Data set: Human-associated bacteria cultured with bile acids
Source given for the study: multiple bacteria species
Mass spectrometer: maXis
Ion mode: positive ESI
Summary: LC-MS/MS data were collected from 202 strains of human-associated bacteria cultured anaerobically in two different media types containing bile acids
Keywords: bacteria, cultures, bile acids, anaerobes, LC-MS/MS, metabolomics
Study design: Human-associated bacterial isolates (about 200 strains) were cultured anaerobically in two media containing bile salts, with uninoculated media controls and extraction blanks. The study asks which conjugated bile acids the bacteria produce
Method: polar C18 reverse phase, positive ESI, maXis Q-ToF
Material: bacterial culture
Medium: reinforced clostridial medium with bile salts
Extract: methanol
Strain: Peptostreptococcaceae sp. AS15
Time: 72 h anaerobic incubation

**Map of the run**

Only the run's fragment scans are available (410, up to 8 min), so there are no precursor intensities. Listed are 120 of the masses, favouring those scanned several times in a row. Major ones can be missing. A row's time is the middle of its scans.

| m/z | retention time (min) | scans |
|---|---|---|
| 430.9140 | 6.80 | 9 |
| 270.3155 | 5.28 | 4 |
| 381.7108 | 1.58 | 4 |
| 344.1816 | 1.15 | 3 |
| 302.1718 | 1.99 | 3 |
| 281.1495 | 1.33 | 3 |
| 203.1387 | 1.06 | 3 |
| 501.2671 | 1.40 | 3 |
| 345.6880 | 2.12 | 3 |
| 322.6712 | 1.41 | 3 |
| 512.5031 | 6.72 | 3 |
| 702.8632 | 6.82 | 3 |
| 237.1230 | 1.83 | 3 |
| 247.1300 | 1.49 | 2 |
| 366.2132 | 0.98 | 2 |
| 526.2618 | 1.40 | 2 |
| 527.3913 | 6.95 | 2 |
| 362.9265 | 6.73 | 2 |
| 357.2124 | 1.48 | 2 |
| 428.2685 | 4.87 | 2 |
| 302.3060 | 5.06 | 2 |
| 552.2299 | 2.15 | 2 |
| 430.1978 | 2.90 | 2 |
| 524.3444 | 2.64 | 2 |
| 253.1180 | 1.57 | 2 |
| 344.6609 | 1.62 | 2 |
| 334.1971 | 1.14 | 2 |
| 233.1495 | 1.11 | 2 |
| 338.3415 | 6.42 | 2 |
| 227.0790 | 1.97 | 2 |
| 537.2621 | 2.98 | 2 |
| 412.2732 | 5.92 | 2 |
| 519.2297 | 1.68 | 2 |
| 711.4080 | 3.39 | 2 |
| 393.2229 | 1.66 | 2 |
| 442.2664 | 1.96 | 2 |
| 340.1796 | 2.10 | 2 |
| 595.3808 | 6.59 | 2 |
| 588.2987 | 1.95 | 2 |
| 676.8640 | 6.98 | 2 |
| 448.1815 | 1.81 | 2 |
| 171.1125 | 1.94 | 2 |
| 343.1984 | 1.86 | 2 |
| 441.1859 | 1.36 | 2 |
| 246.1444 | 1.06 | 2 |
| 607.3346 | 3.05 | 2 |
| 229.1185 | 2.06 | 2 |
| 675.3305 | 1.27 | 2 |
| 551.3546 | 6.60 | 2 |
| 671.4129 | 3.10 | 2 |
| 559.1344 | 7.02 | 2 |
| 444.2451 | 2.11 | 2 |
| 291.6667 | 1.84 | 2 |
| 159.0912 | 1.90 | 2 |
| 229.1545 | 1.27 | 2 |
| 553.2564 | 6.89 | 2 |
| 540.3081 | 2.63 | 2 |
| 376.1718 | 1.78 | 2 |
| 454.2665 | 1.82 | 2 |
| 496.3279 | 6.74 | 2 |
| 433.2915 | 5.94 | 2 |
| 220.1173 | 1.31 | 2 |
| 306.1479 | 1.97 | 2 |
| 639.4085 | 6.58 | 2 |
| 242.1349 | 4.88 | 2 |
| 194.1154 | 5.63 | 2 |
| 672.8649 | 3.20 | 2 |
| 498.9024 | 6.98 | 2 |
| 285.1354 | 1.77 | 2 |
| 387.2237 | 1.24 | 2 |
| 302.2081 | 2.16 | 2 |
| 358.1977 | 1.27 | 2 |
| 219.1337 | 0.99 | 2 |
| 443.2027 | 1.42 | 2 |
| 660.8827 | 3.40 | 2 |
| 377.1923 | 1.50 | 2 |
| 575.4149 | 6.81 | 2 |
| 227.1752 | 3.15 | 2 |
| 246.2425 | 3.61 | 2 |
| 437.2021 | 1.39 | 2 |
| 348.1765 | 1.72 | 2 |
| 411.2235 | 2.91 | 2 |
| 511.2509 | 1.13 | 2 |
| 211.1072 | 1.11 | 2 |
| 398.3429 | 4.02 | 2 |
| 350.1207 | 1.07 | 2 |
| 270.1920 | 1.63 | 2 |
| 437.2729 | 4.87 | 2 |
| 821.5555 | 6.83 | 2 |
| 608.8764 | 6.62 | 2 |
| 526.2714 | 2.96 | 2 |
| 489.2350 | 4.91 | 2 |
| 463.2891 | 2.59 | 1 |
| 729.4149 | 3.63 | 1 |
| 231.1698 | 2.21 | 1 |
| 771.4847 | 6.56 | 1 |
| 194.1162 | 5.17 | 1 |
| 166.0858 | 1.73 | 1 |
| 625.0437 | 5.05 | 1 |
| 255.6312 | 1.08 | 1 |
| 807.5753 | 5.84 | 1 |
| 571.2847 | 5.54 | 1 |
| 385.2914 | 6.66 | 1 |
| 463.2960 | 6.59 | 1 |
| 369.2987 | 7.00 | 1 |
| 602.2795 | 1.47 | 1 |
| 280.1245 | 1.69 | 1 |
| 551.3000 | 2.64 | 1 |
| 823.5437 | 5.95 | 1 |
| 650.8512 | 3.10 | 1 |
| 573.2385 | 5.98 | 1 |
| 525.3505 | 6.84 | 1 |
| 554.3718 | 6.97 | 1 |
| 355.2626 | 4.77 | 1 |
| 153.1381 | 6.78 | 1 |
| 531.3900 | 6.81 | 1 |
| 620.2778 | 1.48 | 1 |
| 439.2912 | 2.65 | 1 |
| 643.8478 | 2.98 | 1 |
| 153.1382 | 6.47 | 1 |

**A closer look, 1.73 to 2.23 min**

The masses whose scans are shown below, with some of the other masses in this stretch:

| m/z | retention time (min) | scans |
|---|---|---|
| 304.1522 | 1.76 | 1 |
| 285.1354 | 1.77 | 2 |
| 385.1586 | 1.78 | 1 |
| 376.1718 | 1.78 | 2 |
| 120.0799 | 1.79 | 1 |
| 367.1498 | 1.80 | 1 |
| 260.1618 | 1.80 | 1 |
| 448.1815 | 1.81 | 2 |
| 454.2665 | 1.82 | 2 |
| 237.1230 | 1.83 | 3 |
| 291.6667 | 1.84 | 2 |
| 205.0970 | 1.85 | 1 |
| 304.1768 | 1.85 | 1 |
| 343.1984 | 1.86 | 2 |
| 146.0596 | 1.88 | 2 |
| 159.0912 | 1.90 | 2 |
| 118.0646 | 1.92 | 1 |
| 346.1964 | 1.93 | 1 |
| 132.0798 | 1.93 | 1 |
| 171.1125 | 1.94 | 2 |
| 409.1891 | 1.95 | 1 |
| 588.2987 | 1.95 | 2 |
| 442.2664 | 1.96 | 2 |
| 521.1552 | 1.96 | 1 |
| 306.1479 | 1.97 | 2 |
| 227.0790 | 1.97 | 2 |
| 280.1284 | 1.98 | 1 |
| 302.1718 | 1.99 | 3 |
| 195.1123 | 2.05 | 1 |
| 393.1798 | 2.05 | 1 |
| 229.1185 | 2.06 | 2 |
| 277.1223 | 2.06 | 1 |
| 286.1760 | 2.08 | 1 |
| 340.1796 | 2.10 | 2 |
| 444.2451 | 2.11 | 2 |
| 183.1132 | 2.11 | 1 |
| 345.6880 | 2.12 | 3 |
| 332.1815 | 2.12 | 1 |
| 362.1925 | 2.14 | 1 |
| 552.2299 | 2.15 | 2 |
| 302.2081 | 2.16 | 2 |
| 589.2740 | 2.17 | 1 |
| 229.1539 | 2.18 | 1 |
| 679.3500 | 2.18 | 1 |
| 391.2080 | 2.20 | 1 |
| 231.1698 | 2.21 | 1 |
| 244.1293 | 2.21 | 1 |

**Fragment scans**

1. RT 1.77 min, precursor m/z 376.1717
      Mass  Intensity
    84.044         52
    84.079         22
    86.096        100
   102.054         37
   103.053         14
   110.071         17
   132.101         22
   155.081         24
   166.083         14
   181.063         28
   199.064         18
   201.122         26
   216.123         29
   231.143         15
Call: Best ion formula, uncertain: C15H26N3O8+.
Chance of each structure for C15H25N3O8 [M+H]+: Glu-Asp-Ile, CCC(C)C(NC(=O)C(CC(=O)O)NC(=O)C(N)CCC(=O)O)C(=O)O, p=0.17 | Glu-Asp-Leu, CC(C)CC(NC(=O)C(CC(=O)O)NC(=O)C(N)CCC(=O)O)C(=O)O, p=0.13 | Leu-Asp-Glu, CC(C)CC(N)C(=O)NC(CC(=O)O)C(=O)NC(CCC(=O)O)C(=O)O, p=0.04 | not listed, p=0.66
Peak formulas, by exact mass: 84.044 C4H6NO+ | 86.096 C5H12N+ | 102.054 C4H8NO2+ | 110.071 C5H8N3+ | 132.101 C6H14NO2+ | 155.081 C7H11N2O2+ | 166.083 C4H12N3O4+ | 181.063 C11H7N3+• | 216.123 C10H18NO4+ (loss of C5H8N2O4)

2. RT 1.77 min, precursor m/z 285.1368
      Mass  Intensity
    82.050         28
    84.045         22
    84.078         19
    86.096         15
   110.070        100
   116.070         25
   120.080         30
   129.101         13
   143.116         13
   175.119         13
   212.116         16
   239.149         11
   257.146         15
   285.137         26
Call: By mass alone: 120.080 C8H10N+, 116.070 C5H10NO2+, 86.096 C5H12N+, 84.045 C4H6NO+.

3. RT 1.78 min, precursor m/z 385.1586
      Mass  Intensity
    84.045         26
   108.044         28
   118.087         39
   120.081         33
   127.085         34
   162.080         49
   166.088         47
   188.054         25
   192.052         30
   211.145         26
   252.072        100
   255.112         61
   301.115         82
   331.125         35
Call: Best ion formula, uncertain: C17H25N2O8+. This scan alone may not settle the call.

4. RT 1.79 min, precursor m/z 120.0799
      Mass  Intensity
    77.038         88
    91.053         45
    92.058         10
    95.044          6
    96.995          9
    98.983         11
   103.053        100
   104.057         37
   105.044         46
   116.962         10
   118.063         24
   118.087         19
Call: Mass differences fit NH3 to 103.053. By mass alone: 77.038 C6H5+.

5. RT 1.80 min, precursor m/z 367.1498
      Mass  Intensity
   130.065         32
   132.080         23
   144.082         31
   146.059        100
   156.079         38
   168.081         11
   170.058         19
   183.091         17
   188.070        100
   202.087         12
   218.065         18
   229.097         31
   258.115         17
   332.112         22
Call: Likely 1-beta-D-Glucopyranosyl-L-tryptophan, NC(Cc1cn(C2OC(CO)C(O)C(O)C2O)c2ccccc12)C(=O)O (C17H22N2O7, [M+H]+). Likely class: Nucleoside and nucleotide analogues.
Chance of each structure for C17H22N2O7 [M+H]+: 1-beta-D-Glucopyranosyl-L-tryptophan, NC(Cc1cn(C2OC(CO)C(O)C(O)C2O)c2ccccc12)C(=O)O, p=0.70 | Tryptophan 2-C-mannoside, NC(Cc1c(C2OC(CO)C(O)C(O)C2O)[nH]c2ccccc12)C(=O)O, p=0.09 | not listed, p=0.21
Peak formulas, by exact mass: 130.065 C9H8N+ indolylmethyl (quinolinium) | 144.082 C10H10N+ | 168.081 C12H10N+ (loss of C5H13NO7) | 170.058 C8H10O4+• | 183.091 C12H11N2+ (loss of C5H12O7) | 188.070 C11H10NO2+ (loss of C6H13NO5) | 202.087 C12H12NO2+ (loss of C5H11NO5) | 218.065 C8H12NO6+ (loss of C9H11NO) | 229.097 C13H13N2O2+ (loss of C4H10O5) | 332.112 C17H18NO6+ (loss of H2O + NH3)

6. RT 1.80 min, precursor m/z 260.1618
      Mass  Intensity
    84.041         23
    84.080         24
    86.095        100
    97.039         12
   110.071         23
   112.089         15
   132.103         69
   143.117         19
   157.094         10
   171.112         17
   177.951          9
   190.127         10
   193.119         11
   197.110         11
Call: The ion is C11H22N3O4+. This scan alone may not settle the call.

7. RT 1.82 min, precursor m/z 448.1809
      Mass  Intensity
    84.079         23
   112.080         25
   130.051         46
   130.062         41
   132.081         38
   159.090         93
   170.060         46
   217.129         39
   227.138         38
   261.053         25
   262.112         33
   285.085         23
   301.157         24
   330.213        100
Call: Best ion formula, uncertain: C20H26N5O7+. This scan alone may not settle the call.
Chance of each structure for C20H25N5O7 [M+H]+: NC(=O)CCC(NC(=O)C(CC(=O)O)NC(=O)C(N)Cc1c[nH]c2ccccc12)C(=O)O, p=0.15 | NC(=O)CC(NC(=O)C(CCC(=O)O)NC(=O)C(N)Cc1c[nH]c2ccccc12)C(=O)O, p=0.04 | NC(=O)CCC(NC(=O)C(Cc1c[nH]c2ccccc12)NC(=O)C(N)CC(=O)O)C(=O)O, p=0.04 | not listed, p=0.77
Peak formulas, by exact mass: 130.051 C5H8NO3+ | 132.081 C9H10N+ | 170.060 C11H8NO+ | 217.129 C8H17N4O3+ | 261.053 C17H9O3+

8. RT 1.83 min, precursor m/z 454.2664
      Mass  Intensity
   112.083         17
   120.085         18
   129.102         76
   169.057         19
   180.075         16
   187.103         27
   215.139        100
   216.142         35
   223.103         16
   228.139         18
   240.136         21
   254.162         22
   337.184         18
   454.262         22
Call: Likely formula C21H35N5O6 ([M+H]+, ion C21H36N5O6+). Likely class: Polypeptides. This scan alone may not settle the call.
Chance of each structure for C21H35N5O6 [M+H]+: CC(C)C(NC(=O)C1CCCN1C(=O)C(CCCCN)NC(=O)C1CCC(=O)N1)C(=O)O (in silico), p=0.20 | not listed, p=0.80
Peak formulas, by exact mass: 129.102 C6H13N2O+ | 215.139 C10H19N2O3+ | 223.103 C6H15N4O5+ | 228.139 C15H18NO+ | 454.262 C21H36N5O6+ precursor

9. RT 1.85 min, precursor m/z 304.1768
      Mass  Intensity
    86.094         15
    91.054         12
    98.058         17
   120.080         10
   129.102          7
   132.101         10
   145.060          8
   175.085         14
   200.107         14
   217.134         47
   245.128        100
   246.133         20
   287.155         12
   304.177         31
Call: [M+H]+ of C15H21N5O2; probably N=C(N)NCCCC1NC(=O)C(Cc2ccccc2)NC1=O or a near isomer.
Peak formulas, by exact mass: 91.054 C7H7+ | 129.102 C6H13N2O+ (loss of C9H9N3O) | 132.101 C6H14NO2+ (loss of C9H8N4) | 175.085 C8H9N5+• | 200.107 C13H14NO+ (loss of C2H8N4O) | 217.134 C13H17N2O+ (loss of C2H5N3O) | 245.128 C14H17N2O2+ (loss of CH5N3) | 304.177 C15H22N5O2+ precursor

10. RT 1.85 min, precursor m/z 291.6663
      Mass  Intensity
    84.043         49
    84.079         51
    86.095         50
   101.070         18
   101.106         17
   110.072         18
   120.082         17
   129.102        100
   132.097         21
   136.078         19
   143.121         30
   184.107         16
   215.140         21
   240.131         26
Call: Not annotated.

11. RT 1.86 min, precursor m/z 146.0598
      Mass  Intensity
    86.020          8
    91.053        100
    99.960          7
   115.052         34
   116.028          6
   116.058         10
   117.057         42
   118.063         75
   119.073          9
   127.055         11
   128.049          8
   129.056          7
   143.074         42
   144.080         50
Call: The ion is C9H8NO+. This scan alone may not settle the call.

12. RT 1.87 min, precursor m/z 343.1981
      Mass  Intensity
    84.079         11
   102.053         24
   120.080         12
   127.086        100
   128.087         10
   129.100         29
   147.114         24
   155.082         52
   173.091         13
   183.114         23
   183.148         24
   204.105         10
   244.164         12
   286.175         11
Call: Best ion formula, uncertain: C15H27N4O5+.
Peak formulas, by exact mass: 120.080 C8H10N+ | 127.086 C6H11N2O+ | 155.082 C7H11N2O2+ (loss of C8H16N2O3) | 183.114 C9H15N2O2+ (loss of C6H12N2O3) | 183.148 C10H19N2O+ (loss of C5H8N2O4) | 286.175 C13H24N3O4+ (loss of C2H3NO)

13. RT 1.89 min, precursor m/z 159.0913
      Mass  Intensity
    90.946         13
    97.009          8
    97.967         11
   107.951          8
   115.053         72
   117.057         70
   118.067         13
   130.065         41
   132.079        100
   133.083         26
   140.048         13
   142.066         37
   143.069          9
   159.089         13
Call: Likely formula C10H10N2 ([M+H]+, ion C10H11N2+). Likely class: Indoles and derivatives. This scan alone may not settle the call.
Chance of each structure for C10H10N2 [M+H]+: 1,2,3,4-tetrahydropyrrolo[2,3-b]indole, c1ccc2c3c([nH]c2c1)NCC3, p=0.35 | 3-(aziridin-2-yl)-1H-indole, c1ccc2c(C3CN3)c[nH]c2c1, p=0.13 | 2-(1H-indol-3-yl)ethanimine, N=CCc1c[nH]c2ccccc12, p=0.07 | not listed, p=0.45
Peak formulas, by exact mass: 115.053 C9H7+ (loss of CH4N2) | 117.057 C8H7N+• | 130.065 C9H8N+ (loss of CH3N) | 142.066 C10H8N+ (loss of NH3)

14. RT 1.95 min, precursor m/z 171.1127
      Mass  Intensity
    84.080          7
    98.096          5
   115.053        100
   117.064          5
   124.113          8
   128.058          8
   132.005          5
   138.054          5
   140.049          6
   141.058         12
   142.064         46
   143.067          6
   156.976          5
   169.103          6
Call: Best ion formula, uncertain: C8H15N2O2+. Much of the strong signal is not assigned to this ion.

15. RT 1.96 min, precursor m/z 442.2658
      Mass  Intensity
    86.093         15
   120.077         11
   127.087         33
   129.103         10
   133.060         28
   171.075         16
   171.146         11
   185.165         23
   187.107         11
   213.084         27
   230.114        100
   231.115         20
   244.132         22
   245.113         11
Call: Likely formula C20H35N5O6 ([M+H]+, ion C20H36N5O6+). This scan alone may not settle the call.
Chance of each structure for C20H35N5O6 [M+H]+: CC(C)CC(N)C(=O)NC(C(=O)N1CCCC1C(=O)NC(CC(N)=O)C(=O)O)C(C)C (in silico), p=0.08 | CCC(C)C(N)C(=O)NC(C(=O)N1CCCC1C(=O)NC(CC(N)=O)C(=O)O)C(C)C (in silico), p=0.05 | not listed, p=0.87
Peak formulas, by exact mass: 120.077 C3H10N3O2+ | 127.087 C6H11N2O+ | 185.165 C10H21N2O+ | 213.084 C4H13N4O6+ | 230.114 C9H16N3O4+ | 245.113 C10H17N2O5+ (loss of C10H19N3O)

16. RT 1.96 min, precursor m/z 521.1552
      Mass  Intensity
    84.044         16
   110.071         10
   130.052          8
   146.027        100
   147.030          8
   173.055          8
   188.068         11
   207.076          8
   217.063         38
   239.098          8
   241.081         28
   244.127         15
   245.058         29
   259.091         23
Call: By mass alone: 173.055 C6H9N2O4+, 110.071 C5H8N3+, 84.044 C4H6NO+.

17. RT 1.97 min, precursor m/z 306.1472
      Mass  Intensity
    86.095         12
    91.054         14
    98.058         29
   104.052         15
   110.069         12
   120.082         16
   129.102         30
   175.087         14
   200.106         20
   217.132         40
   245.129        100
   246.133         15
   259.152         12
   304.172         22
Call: Best ion formula, uncertain: C12H24N3O4S+. This scan alone may not settle the call.

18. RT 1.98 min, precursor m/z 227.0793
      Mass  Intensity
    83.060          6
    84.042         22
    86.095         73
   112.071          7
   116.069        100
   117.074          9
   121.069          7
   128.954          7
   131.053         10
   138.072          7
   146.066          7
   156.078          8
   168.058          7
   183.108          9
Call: Best ion formula, uncertain: C11H12N2NaO2+. Another ion of the same compound would help confirm this.

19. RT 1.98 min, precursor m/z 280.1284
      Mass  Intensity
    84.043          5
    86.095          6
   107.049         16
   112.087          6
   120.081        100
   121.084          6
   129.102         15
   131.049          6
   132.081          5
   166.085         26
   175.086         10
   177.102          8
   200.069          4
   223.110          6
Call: Likely formula C13H17N3O4 ([M+H]+, ion C13H18N3O4+).
Chance of each structure for C13H17N3O4 [M+H]+: Gly-Gly-Phe, NCC(=O)NCC(=O)NC(Cc1ccccc1)C(=O)O, p=0.39 | Gly-Phe-Gly, NCC(=O)NC(Cc1ccccc1)C(=O)NCC(=O)O, p=0.05 | not listed, p=0.56
Peak formulas, by exact mass: 107.049 C7H7O+ (loss of C6H11N3O3) | 112.087 C5H10N3+ (loss of C8H8O4) | 120.081 C8H10N+ (loss of C5H8N2O4) | 129.102 C6H13N2O+ (loss of C7H5NO3) | 131.049 C9H7O+ (loss of C4H11N3O3) | 132.081 C9H10N+ (loss of C4H8N2O4) | 166.085 C9H12NO2+ (loss of C4H6N2O2) | 175.086 C10H11N2O+ (loss of C3H7NO3) | 177.102 C10H13N2O+ (loss of C3H5NO3)

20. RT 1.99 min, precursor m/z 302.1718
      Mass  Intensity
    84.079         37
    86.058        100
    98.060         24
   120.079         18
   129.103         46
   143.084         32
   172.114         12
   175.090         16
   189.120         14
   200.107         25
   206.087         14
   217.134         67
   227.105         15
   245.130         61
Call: Best ion formula, uncertain: C13H24N3O5+. This scan alone may not settle the call.

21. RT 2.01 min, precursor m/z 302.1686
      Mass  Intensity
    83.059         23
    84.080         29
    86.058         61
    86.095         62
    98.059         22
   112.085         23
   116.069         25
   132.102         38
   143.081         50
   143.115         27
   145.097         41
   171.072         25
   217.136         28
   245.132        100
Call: By mass alone: 145.097 C6H13N2O2+, 132.102 C6H14NO2+, 84.080 C5H10N+.

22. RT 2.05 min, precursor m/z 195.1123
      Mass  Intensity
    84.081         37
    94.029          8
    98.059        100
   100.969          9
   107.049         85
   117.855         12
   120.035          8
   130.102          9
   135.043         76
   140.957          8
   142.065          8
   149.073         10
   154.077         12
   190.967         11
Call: The ion is C10H15N2O2+. This scan alone may not settle the call.
Peak formulas, by exact mass: 84.081 C5H10N+ (loss of C5H5NO2) | 94.029 C5H4NO+ (loss of C5H11NO) | 107.049 C7H7O+ (loss of C3H8N2O) | 135.043 C8H7O2+ (loss of C2H8N2) | 142.065 C10H8N+ (loss of 2 H2O + NH3)

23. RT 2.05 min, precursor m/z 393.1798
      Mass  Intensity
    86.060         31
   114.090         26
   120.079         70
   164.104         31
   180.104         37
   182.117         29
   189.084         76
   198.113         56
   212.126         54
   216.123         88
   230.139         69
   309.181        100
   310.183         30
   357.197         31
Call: Best ion formula, uncertain: C21H26N2NaO4+. This scan alone may not settle the call.
Chance of each structure for C21H26N2O4 [M+Na]+: Samidorphan, NC(=O)c1ccc2c(c1O)C13CCN(CC4CC4)C(C2)C1(O)CCC(=O)C3, p=0.22 | not listed, p=0.78
Peak formulas, by exact mass: 86.060 C4H8NO+ | 120.079 C6H11NNa+ | 164.104 C8H15NNaO+ | 182.117 C10H16NO2+ | 189.084 C5H14N2NaO4+ | 198.113 C10H16NO3+ (loss of C11H10NNaO) | 212.126 C9H19NNaO3+ (loss of C12H7NO) | 216.123 C10H18NO4+ (loss of C11H8NNa) | 230.139 C11H20NO4+ (loss of C10H6NNa)

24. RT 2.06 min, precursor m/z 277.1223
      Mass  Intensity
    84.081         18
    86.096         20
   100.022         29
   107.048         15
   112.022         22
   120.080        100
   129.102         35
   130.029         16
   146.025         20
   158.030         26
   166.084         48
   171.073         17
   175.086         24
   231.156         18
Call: By mass alone: 129.102 C6H13N2O+, 120.080 C8H10N+, 86.096 C5H12N+, 84.081 C5H10N+.

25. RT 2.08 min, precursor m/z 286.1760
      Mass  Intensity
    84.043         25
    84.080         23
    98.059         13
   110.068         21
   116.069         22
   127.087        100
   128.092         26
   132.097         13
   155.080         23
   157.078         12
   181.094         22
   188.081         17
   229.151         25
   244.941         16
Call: Best ion formula, uncertain: C13H24N3O4+.

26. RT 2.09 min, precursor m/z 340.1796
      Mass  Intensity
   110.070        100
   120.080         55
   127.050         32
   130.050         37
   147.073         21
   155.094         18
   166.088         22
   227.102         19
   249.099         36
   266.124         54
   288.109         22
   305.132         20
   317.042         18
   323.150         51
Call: By mass alone: 130.050 C5H8NO3+, 127.050 C5H7N2O2+.

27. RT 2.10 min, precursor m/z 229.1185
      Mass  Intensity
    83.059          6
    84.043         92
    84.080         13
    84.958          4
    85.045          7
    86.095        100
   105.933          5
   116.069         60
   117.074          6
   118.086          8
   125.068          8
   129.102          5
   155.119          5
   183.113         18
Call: The ion is C10H17N2O4+. This scan alone may not settle the call.

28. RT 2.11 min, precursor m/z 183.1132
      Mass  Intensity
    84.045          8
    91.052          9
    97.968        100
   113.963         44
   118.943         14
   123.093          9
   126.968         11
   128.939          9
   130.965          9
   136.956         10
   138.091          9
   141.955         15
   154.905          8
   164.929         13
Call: Best ion formula, uncertain: C9H15N2O2+. Much of the strong signal is not assigned to this ion.

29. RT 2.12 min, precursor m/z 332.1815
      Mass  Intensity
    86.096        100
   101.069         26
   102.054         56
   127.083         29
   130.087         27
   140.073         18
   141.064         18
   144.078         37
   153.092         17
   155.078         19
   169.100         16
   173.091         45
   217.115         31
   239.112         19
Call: Best ion formula, uncertain: C14H26N3O6+.

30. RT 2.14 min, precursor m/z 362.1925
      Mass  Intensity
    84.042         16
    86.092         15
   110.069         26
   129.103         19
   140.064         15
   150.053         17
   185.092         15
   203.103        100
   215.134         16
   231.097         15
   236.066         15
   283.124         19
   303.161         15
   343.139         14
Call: Best ion formula, uncertain: C15H28N3O7+. The call may need more than this one scan.

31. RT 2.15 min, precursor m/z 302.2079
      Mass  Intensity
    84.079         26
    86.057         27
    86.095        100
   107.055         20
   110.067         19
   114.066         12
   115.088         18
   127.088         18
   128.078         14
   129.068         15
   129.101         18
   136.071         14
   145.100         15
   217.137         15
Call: Best ion formula, uncertain: C14H28N3O4+. This scan alone may not settle the call.

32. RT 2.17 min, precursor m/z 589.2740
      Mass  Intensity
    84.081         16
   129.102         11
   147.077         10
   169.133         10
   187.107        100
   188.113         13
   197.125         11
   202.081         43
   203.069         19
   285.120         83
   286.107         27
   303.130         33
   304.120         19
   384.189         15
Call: By mass alone: 129.102 C6H13N2O+, 84.081 C5H10N+.

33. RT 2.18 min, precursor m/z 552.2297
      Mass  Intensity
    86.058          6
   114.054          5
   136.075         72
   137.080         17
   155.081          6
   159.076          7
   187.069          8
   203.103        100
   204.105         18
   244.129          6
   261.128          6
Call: Tentatively CC(NC(=O)C(N)CC(=O)O)C(=O)NC(Cc1ccc(O)cc1)C(=O)N1CCCC1C(=O)NC(CO)C(=O)O or a related isomer (C24H33N5O10, [M+H]+).
Peak formulas, by exact mass: 114.054 C5H8NO2+ | 136.075 C8H10NO+ | 155.081 C7H11N2O2+ | 159.076 C6H11N2O3+ | 203.103 C8H15N2O4+ | 244.129 C10H18N3O4+ | 261.128 C19H17O+

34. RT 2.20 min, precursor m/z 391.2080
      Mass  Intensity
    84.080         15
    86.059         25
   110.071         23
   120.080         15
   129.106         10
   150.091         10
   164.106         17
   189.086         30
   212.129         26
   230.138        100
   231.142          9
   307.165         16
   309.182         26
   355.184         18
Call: Likely formula C17H30N2O8 ([M+H]+, ion C17H31N2O8+). Likely class: Carboxylic acids and derivatives. This scan alone may not settle the call.
Chance of each structure for C17H30N2O8 [M+H]+: CC(C)CC(NCC(=O)C(O)C(O)C(O)CO)C(=O)N1CCCC1C(=O)O (in silico), p=0.14 | not listed, p=0.86
Peak formulas, by exact mass: 86.059 C4H8NO+ | 120.080 C8H10N+ | 150.091 C9H12NO+ | 164.106 C10H14NO+ | 189.086 C7H13N2O4+ | 212.129 C11H18NO3+ (loss of C6H13NO5) | 230.138 C11H20NO4+ (loss of C6H11NO4) | 307.165 C16H23N2O4+ | 309.182 C16H25N2O4+

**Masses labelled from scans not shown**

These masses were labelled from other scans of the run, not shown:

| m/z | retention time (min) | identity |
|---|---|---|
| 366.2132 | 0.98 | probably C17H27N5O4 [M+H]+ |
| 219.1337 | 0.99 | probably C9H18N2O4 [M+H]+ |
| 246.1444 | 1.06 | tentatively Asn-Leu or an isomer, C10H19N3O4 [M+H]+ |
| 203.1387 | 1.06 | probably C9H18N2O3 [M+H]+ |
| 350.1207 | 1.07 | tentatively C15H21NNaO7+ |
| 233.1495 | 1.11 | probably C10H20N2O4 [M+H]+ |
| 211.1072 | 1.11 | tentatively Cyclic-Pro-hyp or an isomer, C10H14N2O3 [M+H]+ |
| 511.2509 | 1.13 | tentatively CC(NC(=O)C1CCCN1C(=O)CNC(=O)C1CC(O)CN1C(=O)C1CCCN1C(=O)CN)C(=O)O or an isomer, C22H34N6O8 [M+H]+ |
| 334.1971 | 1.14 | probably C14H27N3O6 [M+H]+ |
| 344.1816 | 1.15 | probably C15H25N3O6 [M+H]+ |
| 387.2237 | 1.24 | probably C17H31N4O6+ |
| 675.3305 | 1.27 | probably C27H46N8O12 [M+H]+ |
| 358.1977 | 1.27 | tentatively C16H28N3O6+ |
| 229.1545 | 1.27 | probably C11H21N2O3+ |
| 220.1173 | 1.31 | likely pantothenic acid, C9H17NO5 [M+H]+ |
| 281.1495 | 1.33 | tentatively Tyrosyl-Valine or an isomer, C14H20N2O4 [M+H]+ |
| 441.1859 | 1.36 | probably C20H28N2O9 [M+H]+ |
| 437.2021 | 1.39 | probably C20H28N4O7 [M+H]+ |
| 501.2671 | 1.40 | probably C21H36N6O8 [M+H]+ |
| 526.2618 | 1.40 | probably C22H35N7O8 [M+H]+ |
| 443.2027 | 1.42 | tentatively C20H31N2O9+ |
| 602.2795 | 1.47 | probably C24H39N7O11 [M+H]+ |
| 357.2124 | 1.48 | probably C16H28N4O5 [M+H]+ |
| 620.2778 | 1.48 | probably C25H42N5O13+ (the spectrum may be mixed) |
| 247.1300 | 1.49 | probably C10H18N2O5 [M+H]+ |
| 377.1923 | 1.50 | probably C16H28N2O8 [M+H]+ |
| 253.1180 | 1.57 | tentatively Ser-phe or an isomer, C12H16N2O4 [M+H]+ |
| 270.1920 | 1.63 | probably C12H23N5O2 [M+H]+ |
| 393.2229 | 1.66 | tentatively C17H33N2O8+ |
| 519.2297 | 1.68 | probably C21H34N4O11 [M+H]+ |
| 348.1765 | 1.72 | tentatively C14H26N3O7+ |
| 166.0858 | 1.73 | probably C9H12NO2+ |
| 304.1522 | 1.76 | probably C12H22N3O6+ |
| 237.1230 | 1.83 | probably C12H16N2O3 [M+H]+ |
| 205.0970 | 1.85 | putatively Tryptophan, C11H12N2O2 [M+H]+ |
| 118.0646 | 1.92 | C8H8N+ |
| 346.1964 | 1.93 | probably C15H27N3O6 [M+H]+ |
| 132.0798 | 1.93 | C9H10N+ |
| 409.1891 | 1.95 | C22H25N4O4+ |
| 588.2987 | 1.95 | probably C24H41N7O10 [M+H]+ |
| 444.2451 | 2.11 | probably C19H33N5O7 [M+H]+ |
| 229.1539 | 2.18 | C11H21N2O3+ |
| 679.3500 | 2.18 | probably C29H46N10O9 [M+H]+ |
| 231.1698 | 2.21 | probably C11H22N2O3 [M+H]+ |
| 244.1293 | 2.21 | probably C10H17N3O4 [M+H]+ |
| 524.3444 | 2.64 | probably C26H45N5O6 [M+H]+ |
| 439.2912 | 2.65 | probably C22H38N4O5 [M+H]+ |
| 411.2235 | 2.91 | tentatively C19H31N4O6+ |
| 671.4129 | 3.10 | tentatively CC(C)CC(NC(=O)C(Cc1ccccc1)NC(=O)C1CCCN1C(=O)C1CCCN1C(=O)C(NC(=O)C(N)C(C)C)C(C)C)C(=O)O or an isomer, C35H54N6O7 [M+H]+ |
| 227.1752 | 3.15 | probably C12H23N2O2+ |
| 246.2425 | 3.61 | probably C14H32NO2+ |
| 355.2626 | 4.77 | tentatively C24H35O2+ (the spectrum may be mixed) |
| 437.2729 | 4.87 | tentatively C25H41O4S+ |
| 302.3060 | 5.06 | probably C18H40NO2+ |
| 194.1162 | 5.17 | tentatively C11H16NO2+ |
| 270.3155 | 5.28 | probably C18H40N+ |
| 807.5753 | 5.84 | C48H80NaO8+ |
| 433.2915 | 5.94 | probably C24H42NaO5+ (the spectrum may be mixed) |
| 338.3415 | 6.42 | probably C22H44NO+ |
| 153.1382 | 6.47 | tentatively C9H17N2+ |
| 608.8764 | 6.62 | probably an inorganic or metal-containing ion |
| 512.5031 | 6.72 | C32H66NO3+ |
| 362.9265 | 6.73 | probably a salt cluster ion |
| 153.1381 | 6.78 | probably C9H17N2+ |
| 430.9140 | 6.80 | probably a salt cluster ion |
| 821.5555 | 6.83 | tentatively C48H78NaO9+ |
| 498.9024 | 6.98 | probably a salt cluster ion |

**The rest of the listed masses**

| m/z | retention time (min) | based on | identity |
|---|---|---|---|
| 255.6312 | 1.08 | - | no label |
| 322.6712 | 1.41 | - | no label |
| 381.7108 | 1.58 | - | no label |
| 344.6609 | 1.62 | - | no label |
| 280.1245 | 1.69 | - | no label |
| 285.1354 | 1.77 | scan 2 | no label |
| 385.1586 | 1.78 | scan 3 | tentatively C17H25N2O8+ |
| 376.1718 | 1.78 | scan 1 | tentatively C15H26N3O8+ |
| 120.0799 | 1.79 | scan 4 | no label |
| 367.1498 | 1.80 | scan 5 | likely 1-beta-D-Glucopyranosyl-L-tryptophan, C17H22N2O7 [M+H]+ |
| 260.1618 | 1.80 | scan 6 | probably C11H22N3O4+ |
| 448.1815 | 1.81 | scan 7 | tentatively C20H26N5O7+ |
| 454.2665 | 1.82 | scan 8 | probably C21H35N5O6 [M+H]+ |
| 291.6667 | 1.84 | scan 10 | no label |
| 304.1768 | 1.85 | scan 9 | likely N=C(N)NCCCC1NC(=O)C(Cc2ccccc2)NC1=O or an isomer, C15H21N5O2 [M+H]+ |
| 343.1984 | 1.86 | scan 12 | tentatively C15H27N4O5+ |
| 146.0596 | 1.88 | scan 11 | probably C9H8NO+ |
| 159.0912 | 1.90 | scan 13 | probably C10H10N2 [M+H]+ |
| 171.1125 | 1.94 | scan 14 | tentatively C8H15N2O2+ (the spectrum may be mixed) |
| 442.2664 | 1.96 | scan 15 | probably C20H35N5O6 [M+H]+ |
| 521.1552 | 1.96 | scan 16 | no label |
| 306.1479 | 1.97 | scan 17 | tentatively C12H24N3O4S+ |
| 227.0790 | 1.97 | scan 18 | tentatively C11H12N2NaO2+ |
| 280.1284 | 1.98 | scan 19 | probably C13H17N3O4 [M+H]+ |
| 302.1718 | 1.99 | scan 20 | tentatively C13H24N3O5+ |
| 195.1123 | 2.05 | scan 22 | probably C10H15N2O2+ |
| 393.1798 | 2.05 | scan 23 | tentatively C21H26N2NaO4+ |
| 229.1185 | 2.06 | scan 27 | probably C10H17N2O4+ |
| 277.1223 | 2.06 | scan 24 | no label |
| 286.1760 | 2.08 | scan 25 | tentatively C13H24N3O4+ |
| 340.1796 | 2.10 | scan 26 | no label |
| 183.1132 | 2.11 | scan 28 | tentatively C9H15N2O2+ (the spectrum may be mixed) |
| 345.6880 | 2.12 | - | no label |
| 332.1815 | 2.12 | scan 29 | tentatively C14H26N3O6+ |
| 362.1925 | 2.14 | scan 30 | tentatively C15H28N3O7+ |
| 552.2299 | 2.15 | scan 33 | tentatively CC(NC(=O)C(N)CC(=O)O)C(=O)NC(Cc1ccc(O)cc1)C(=O)N1CCCC1C(=O)NC(CO)C(=O)O or an isomer, C24H33N5O10 [M+H]+ |
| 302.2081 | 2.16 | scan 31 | tentatively C14H28N3O4+ |
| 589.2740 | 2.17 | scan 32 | no label |
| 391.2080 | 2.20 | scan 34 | probably C17H30N2O8 [M+H]+ |
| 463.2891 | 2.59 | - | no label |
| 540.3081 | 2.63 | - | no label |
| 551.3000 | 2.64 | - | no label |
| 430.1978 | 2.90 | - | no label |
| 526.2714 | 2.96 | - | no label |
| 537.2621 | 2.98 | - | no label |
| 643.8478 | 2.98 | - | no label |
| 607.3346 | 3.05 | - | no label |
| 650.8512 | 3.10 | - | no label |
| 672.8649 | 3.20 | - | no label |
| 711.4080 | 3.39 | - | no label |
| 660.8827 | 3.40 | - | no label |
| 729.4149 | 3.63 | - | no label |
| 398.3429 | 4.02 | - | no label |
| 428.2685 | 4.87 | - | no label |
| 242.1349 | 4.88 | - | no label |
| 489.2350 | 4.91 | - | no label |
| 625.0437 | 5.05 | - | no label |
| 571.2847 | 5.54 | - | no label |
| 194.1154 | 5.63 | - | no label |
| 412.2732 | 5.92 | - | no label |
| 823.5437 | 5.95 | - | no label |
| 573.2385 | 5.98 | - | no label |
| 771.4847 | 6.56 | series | probably an ethoxylated polymer, in a series 44.026 Da apart in neutral mass |
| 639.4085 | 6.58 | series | probably an ethoxylated polymer, in a series 44.026 Da apart in neutral mass |
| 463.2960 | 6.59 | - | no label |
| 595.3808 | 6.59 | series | probably an ethoxylated polymer, in a series 44.026 Da apart in neutral mass |
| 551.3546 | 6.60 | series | probably an ethoxylated polymer, in a series 44.026 Da apart in neutral mass |
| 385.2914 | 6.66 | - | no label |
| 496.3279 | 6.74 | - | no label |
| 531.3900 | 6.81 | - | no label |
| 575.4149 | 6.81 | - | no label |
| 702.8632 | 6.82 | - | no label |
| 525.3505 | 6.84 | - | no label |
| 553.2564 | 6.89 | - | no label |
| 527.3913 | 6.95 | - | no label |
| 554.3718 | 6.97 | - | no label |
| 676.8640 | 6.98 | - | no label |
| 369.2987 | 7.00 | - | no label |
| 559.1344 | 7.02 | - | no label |